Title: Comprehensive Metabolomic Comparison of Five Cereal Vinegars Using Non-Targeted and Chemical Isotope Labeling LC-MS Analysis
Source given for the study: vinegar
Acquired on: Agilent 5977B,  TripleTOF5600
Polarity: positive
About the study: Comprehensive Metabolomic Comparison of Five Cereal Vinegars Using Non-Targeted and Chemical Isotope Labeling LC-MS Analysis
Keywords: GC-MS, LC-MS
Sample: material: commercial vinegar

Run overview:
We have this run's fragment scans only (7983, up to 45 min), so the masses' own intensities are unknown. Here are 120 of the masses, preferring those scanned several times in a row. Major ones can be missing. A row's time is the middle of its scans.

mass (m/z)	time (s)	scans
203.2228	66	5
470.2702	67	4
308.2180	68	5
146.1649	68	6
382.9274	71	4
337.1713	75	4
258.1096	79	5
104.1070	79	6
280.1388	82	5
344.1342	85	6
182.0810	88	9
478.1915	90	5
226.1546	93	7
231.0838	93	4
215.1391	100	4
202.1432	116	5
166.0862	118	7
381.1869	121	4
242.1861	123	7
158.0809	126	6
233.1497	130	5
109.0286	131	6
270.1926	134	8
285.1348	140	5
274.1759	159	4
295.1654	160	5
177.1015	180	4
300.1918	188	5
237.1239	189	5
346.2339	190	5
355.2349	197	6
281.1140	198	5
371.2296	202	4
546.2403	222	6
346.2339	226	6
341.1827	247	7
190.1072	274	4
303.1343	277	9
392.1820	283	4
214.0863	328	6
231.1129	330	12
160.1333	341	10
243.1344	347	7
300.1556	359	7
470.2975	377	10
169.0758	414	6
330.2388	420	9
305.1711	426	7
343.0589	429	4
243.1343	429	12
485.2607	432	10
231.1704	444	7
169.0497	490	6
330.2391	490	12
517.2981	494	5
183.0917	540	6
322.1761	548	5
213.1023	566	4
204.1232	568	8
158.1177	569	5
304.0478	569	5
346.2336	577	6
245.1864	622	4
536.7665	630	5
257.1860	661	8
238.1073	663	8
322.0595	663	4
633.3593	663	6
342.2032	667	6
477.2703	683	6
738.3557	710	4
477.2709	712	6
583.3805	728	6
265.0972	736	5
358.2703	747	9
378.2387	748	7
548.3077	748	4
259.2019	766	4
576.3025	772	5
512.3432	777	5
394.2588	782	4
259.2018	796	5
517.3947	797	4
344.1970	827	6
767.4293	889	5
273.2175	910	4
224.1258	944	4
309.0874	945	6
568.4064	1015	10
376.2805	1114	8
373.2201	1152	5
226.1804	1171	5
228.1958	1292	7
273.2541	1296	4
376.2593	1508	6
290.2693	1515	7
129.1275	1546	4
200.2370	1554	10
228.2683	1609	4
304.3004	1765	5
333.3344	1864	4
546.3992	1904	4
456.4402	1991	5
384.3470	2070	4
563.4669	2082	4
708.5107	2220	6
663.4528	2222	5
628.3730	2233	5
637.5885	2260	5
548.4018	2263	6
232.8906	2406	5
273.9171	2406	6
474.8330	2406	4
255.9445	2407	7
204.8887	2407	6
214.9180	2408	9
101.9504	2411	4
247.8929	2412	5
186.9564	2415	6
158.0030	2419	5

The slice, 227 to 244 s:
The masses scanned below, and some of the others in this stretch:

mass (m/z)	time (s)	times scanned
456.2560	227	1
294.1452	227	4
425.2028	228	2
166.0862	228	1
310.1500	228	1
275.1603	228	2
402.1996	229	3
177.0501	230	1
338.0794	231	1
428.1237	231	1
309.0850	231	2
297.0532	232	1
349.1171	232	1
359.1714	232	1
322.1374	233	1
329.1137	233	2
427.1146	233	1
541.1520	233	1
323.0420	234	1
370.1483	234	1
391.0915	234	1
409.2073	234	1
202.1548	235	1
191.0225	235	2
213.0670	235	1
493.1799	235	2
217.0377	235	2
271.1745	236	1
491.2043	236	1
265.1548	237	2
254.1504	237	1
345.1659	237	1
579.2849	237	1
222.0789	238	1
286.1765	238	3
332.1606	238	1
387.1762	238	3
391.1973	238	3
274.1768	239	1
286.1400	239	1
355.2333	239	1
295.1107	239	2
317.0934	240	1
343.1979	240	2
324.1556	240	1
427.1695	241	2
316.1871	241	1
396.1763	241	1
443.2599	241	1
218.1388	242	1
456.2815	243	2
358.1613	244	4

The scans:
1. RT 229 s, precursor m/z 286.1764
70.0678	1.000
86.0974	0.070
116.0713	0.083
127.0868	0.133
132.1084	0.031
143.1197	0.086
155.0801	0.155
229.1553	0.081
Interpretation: Tentative composition C13H24N3O4+. A better scan would help confirm this. Some main peaks are unassigned, so the spectrum may be mixed.

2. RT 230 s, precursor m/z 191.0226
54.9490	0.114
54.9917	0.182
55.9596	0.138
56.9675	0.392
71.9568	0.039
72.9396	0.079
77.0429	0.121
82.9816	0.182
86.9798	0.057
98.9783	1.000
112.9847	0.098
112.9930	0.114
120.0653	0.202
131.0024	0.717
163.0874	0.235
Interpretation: Reads as inorganic or metal-containing ion.

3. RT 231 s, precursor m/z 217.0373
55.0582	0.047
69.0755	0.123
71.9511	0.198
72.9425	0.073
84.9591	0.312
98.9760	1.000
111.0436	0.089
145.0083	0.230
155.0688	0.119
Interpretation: Reads as inorganic or metal-containing ion.

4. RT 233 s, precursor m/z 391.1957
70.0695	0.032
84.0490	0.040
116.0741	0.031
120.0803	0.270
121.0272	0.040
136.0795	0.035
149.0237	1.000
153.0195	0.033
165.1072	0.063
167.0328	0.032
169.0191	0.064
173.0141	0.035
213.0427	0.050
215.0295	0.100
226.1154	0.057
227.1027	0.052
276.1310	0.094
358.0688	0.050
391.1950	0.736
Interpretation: [M+H]+ of C19H26N4O5; a weak lead is Phe-Gln-Pro, NC(=O)CCC(NC(=O)C(N)Cc1ccccc1)C(=O)N1CCCC1C(=O)O or something close to it. Class: Carboxylic acids and derivatives. A better scan would help confirm this.
Fragment ions:
- 120.0803 = C8H10N+
- 149.0237 = C8H5O3+
- 227.1027 = C10H15N2O4+
- 391.1950 = precursor

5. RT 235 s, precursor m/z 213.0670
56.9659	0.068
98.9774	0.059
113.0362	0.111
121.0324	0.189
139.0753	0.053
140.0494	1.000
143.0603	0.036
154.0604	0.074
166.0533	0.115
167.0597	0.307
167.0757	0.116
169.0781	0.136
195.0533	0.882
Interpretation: Tentative composition C12H9N2O2+. This spectrum alone may not be enough to confirm it.

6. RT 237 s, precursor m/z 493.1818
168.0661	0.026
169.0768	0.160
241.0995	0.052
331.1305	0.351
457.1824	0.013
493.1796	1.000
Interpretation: Mass differences fit C6H10O5 to 331.1305, C12H20O10 to 169.0768.

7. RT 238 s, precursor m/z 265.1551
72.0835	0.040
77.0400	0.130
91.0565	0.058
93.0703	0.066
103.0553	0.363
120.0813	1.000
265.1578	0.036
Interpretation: Likely Phenylalanylvaline, CC(C)C(NC(=O)C(N)Cc1ccccc1)C(=O)O or a close isomer (C14H20N2O3, [M+H]+). Class: Carboxylic acids and derivatives.
Fragment ions:
- 93.0703 = C7H9+
- 103.0553 = C8H7+
- 120.0813 = C8H10N+
- 265.1578 = precursor

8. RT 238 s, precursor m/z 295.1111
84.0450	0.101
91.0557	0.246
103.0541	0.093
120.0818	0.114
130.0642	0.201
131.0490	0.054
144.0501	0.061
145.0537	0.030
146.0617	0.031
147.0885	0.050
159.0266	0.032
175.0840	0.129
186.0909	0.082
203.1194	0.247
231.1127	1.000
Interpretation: C14H19N2O3S+; most likely C14H18N2O3S as [M+H]+. No structure assigned. Class: Carboxylic acids and derivatives.
Fragment ions:
- 84.0450 = C4H6NO+
- 103.0541 = C8H7+
- 120.0818 = C8H10N+
- 130.0642 = C9H8N+
- 131.0490 = C9H7O+
- 186.0909 = C12H12NO+
- 203.1194 = C12H15N2O+
- 231.1127 = C13H15N2O2+

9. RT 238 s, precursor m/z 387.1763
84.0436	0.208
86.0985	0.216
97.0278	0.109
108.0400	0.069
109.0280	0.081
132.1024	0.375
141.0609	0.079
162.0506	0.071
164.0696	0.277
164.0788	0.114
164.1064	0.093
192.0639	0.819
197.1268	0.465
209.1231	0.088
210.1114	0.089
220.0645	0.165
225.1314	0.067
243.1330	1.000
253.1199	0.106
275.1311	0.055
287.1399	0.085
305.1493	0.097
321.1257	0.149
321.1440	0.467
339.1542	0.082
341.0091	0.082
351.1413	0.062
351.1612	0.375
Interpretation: Tentative composition C17H27N2O8+.
Fragment ions:
- 84.0436 = C4H6NO+
- 97.0278 = C5H5O2+
- 109.0280 = C6H5O2+
- 132.1024 = C6H14NO2+
- 164.1064 = C10H14NO+
- 210.1114 = C11H16NO3+
- 243.1330 = C11H19N2O4+
- 253.1199 = C12H17N2O4+
- 287.1399 = C16H19N2O3+
- 305.1493 = C16H21N2O4+
- 321.1440 = C16H21N2O5+
- 339.1542 = C16H23N2O6+

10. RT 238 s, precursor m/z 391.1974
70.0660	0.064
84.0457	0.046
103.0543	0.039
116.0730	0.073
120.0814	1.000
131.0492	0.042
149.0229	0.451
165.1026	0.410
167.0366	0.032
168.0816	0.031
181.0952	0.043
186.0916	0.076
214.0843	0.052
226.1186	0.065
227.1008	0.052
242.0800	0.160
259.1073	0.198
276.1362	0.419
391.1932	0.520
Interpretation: Formula candidates: C19H27N4O5+, score 0.53. Top candidate: [M+H]+ of C19H26N4O5. Under C19H27N4O5+: assigned product ions: 259.1073 C14H15N2O3+, 226.1186 C10H16N3O3+, 186.0916 C12H12NO+, 165.1026 C9H13N2O+, 149.0229 C8H5O3+, 131.0492 C9H7O+, 120.0814 C8H10N+, 84.0457 C4H6NO+, 70.0660 C4H8N+.

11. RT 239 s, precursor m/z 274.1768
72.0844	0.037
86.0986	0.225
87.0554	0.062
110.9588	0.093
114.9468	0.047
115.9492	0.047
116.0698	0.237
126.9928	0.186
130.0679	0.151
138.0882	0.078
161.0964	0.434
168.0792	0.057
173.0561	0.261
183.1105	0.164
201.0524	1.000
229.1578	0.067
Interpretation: Small ions: 116.0698 C5H10NO2+, 87.0554 C3H7N2O+.

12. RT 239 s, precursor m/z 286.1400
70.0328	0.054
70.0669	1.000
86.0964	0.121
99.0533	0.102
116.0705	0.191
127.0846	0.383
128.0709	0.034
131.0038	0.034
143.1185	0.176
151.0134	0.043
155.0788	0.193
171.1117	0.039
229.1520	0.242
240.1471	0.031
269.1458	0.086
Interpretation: Tentative composition C12H20N3O5+. This spectrum alone may not be enough to confirm it. Some main peaks are unassigned, so the spectrum may be mixed.

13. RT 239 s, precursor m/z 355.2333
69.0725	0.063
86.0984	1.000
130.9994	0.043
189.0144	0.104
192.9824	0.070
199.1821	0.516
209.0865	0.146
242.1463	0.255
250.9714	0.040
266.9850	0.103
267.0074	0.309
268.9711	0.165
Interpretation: Tentative composition C17H31N4O4+. Another ion of the same compound would help confirm this. Some main peaks are unassigned, so the spectrum may be mixed.

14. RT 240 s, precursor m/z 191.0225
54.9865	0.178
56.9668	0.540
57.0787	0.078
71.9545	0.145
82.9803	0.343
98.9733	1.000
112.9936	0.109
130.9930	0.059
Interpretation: Reads as inorganic or metal-containing ion. A better scan would help confirm this.

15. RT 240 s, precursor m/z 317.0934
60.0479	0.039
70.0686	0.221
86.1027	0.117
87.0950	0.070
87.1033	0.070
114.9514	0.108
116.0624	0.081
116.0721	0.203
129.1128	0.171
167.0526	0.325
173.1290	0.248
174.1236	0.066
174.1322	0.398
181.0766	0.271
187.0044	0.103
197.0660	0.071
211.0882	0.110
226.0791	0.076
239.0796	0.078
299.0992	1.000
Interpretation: Appears at about the same time as scan 8, and the two masses fit one molecule, C14H18N2O3S, as [M+H]+ there and [M+Na]+ here. The ion is then C14H18N2NaO3S+.

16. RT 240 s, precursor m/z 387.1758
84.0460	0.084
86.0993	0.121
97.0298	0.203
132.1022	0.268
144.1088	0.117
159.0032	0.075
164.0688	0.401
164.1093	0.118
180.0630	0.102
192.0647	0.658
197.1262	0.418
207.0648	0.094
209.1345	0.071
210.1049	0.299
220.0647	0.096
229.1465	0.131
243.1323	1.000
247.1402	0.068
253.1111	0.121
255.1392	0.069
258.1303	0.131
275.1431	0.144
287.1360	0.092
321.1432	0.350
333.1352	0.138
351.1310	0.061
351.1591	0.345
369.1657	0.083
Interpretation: Tentative composition C17H27N2O8+.

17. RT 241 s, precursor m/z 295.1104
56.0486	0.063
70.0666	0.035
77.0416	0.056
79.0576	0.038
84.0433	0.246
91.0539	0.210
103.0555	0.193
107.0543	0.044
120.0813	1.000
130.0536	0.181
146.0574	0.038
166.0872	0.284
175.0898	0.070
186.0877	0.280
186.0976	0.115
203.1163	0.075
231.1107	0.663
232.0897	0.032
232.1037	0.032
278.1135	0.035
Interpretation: C14H19N2O3S+; most likely C14H18N2O3S as [M+H]+. No structure assigned.
Fragment ions:
- 56.0486 = C3H6N+
- 77.0416 = C3H9S+
- 91.0539 = C7H7+
- 103.0555 = C8H7+
- 120.0813 = C8H10N+
- 130.0536 = C8H6N2+•
- 166.0872 = C9H12NO2+
- 175.0898 = C7H15N2OS+

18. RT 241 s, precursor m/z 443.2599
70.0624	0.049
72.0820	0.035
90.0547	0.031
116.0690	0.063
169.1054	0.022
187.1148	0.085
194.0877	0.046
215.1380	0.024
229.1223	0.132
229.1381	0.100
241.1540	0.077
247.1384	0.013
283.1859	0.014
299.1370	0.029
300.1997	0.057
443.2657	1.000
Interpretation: Small ions: 90.0547 C3H8NO2+, 72.0820 C4H10N+.

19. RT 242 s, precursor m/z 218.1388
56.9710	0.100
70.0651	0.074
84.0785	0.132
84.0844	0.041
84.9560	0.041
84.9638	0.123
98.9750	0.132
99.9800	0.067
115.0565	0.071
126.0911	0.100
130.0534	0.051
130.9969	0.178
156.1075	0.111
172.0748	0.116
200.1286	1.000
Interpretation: Composition C10H20NO4+; not identified further.
Fragment ions:
- 70.0651 = C4H8N+
- 126.0911 = C7H12NO+
- 200.1286 = C10H18NO3+

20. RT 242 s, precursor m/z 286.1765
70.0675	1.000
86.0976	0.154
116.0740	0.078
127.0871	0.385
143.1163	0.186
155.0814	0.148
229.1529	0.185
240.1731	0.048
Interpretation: Tentative composition C13H24N3O4+. This spectrum alone may not be enough to confirm it. Some main peaks are unassigned, so the spectrum may be mixed.

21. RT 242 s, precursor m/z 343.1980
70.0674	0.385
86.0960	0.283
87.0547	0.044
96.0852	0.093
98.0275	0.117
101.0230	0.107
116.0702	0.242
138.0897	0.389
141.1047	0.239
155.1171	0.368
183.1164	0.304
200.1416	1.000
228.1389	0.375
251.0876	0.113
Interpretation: C15H27N4O5+; most likely C15H26N4O5 as [M+H]+. No structure assigned. Class: Carboxylic acids and derivatives.
Fragment ions:
- 86.0960 = C5H12N+
- 87.0547 = C3H7N2O+
- 101.0230 = C4H5O3+
- 116.0702 = C5H10NO2+
- 138.0897 = C6H10N4+•
- 155.1171 = C8H15N2O+
- 228.1389 = C13H16N4+•
Structure candidates for C15H26N4O5 [M+H]+, most likely first:
- Asn-Ile-Pro, CCC(C)C(NC(=O)C(N)CC(N)=O)C(=O)N1CCCC1C(=O)O (0.27)
- Asn-Leu-Pro, CC(C)CC(NC(=O)C(N)CC(N)=O)C(=O)N1CCCC1C(=O)O (0.09)
- none of these (0.64)

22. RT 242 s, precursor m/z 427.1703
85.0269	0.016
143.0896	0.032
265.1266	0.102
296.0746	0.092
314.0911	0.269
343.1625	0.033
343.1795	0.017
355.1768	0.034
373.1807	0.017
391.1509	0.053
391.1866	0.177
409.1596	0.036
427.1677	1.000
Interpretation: Mass differences fit H2O to 409.1596, 2 H2O to 391.1509.

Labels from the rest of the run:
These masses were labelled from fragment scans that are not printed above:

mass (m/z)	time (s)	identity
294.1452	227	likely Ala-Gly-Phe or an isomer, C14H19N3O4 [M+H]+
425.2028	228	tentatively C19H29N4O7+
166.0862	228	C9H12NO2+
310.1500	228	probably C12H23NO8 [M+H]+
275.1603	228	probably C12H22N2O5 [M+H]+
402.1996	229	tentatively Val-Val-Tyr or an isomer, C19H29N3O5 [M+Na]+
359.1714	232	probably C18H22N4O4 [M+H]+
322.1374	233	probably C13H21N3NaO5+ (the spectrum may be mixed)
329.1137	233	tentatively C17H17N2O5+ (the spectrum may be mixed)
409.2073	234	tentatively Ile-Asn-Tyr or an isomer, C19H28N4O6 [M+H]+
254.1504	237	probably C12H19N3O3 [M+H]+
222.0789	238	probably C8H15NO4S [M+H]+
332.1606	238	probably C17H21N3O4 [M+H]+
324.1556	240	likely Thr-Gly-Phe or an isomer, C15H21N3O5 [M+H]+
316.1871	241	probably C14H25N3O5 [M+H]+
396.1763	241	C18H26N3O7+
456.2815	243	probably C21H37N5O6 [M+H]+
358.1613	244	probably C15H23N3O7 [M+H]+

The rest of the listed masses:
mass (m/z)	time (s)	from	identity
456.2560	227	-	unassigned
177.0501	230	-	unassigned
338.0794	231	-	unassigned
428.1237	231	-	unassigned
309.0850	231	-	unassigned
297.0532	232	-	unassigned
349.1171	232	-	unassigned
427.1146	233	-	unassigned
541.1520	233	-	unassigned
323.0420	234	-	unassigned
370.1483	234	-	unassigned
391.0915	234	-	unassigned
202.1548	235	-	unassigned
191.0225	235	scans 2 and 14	probably an inorganic or metal-containing ion
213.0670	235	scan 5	tentatively C12H9N2O2+
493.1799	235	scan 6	unassigned
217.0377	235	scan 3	probably an inorganic or metal-containing ion
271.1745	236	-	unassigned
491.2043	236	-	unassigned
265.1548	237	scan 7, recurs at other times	likely Phenylalanylvaline or an isomer, C14H20N2O3 [M+H]+ (perhaps background, or a peak's tail)
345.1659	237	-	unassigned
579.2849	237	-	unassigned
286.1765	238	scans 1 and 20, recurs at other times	tentatively C13H24N3O4+ (the spectrum may be mixed) (perhaps background, or a peak's tail)
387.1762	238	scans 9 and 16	tentatively C17H27N2O8+
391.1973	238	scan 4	tentatively Phe-Gln-Pro or an isomer, C19H26N4O5 [M+H]+
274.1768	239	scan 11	unassigned
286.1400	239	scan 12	tentatively C12H20N3O5+ (the spectrum may be mixed)
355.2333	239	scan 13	tentatively C17H31N4O4+ (the spectrum may be mixed)
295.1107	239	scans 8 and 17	probably C14H18N2O3S [M+H]+
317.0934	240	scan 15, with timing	probably [M+Na]+ of the molecule that gives 295.1107 (C14H18N2O3S)
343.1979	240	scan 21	probably C15H26N4O5 [M+H]+
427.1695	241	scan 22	unassigned
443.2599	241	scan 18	unassigned
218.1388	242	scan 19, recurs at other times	C10H20NO4+ (perhaps background, or a peak's tail)

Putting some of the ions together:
- At 239 s, 2 masses probably come from one molecule, C14H18N2O3S: 295.1107 [M+H]+ and 317.0934 [M+Na]+.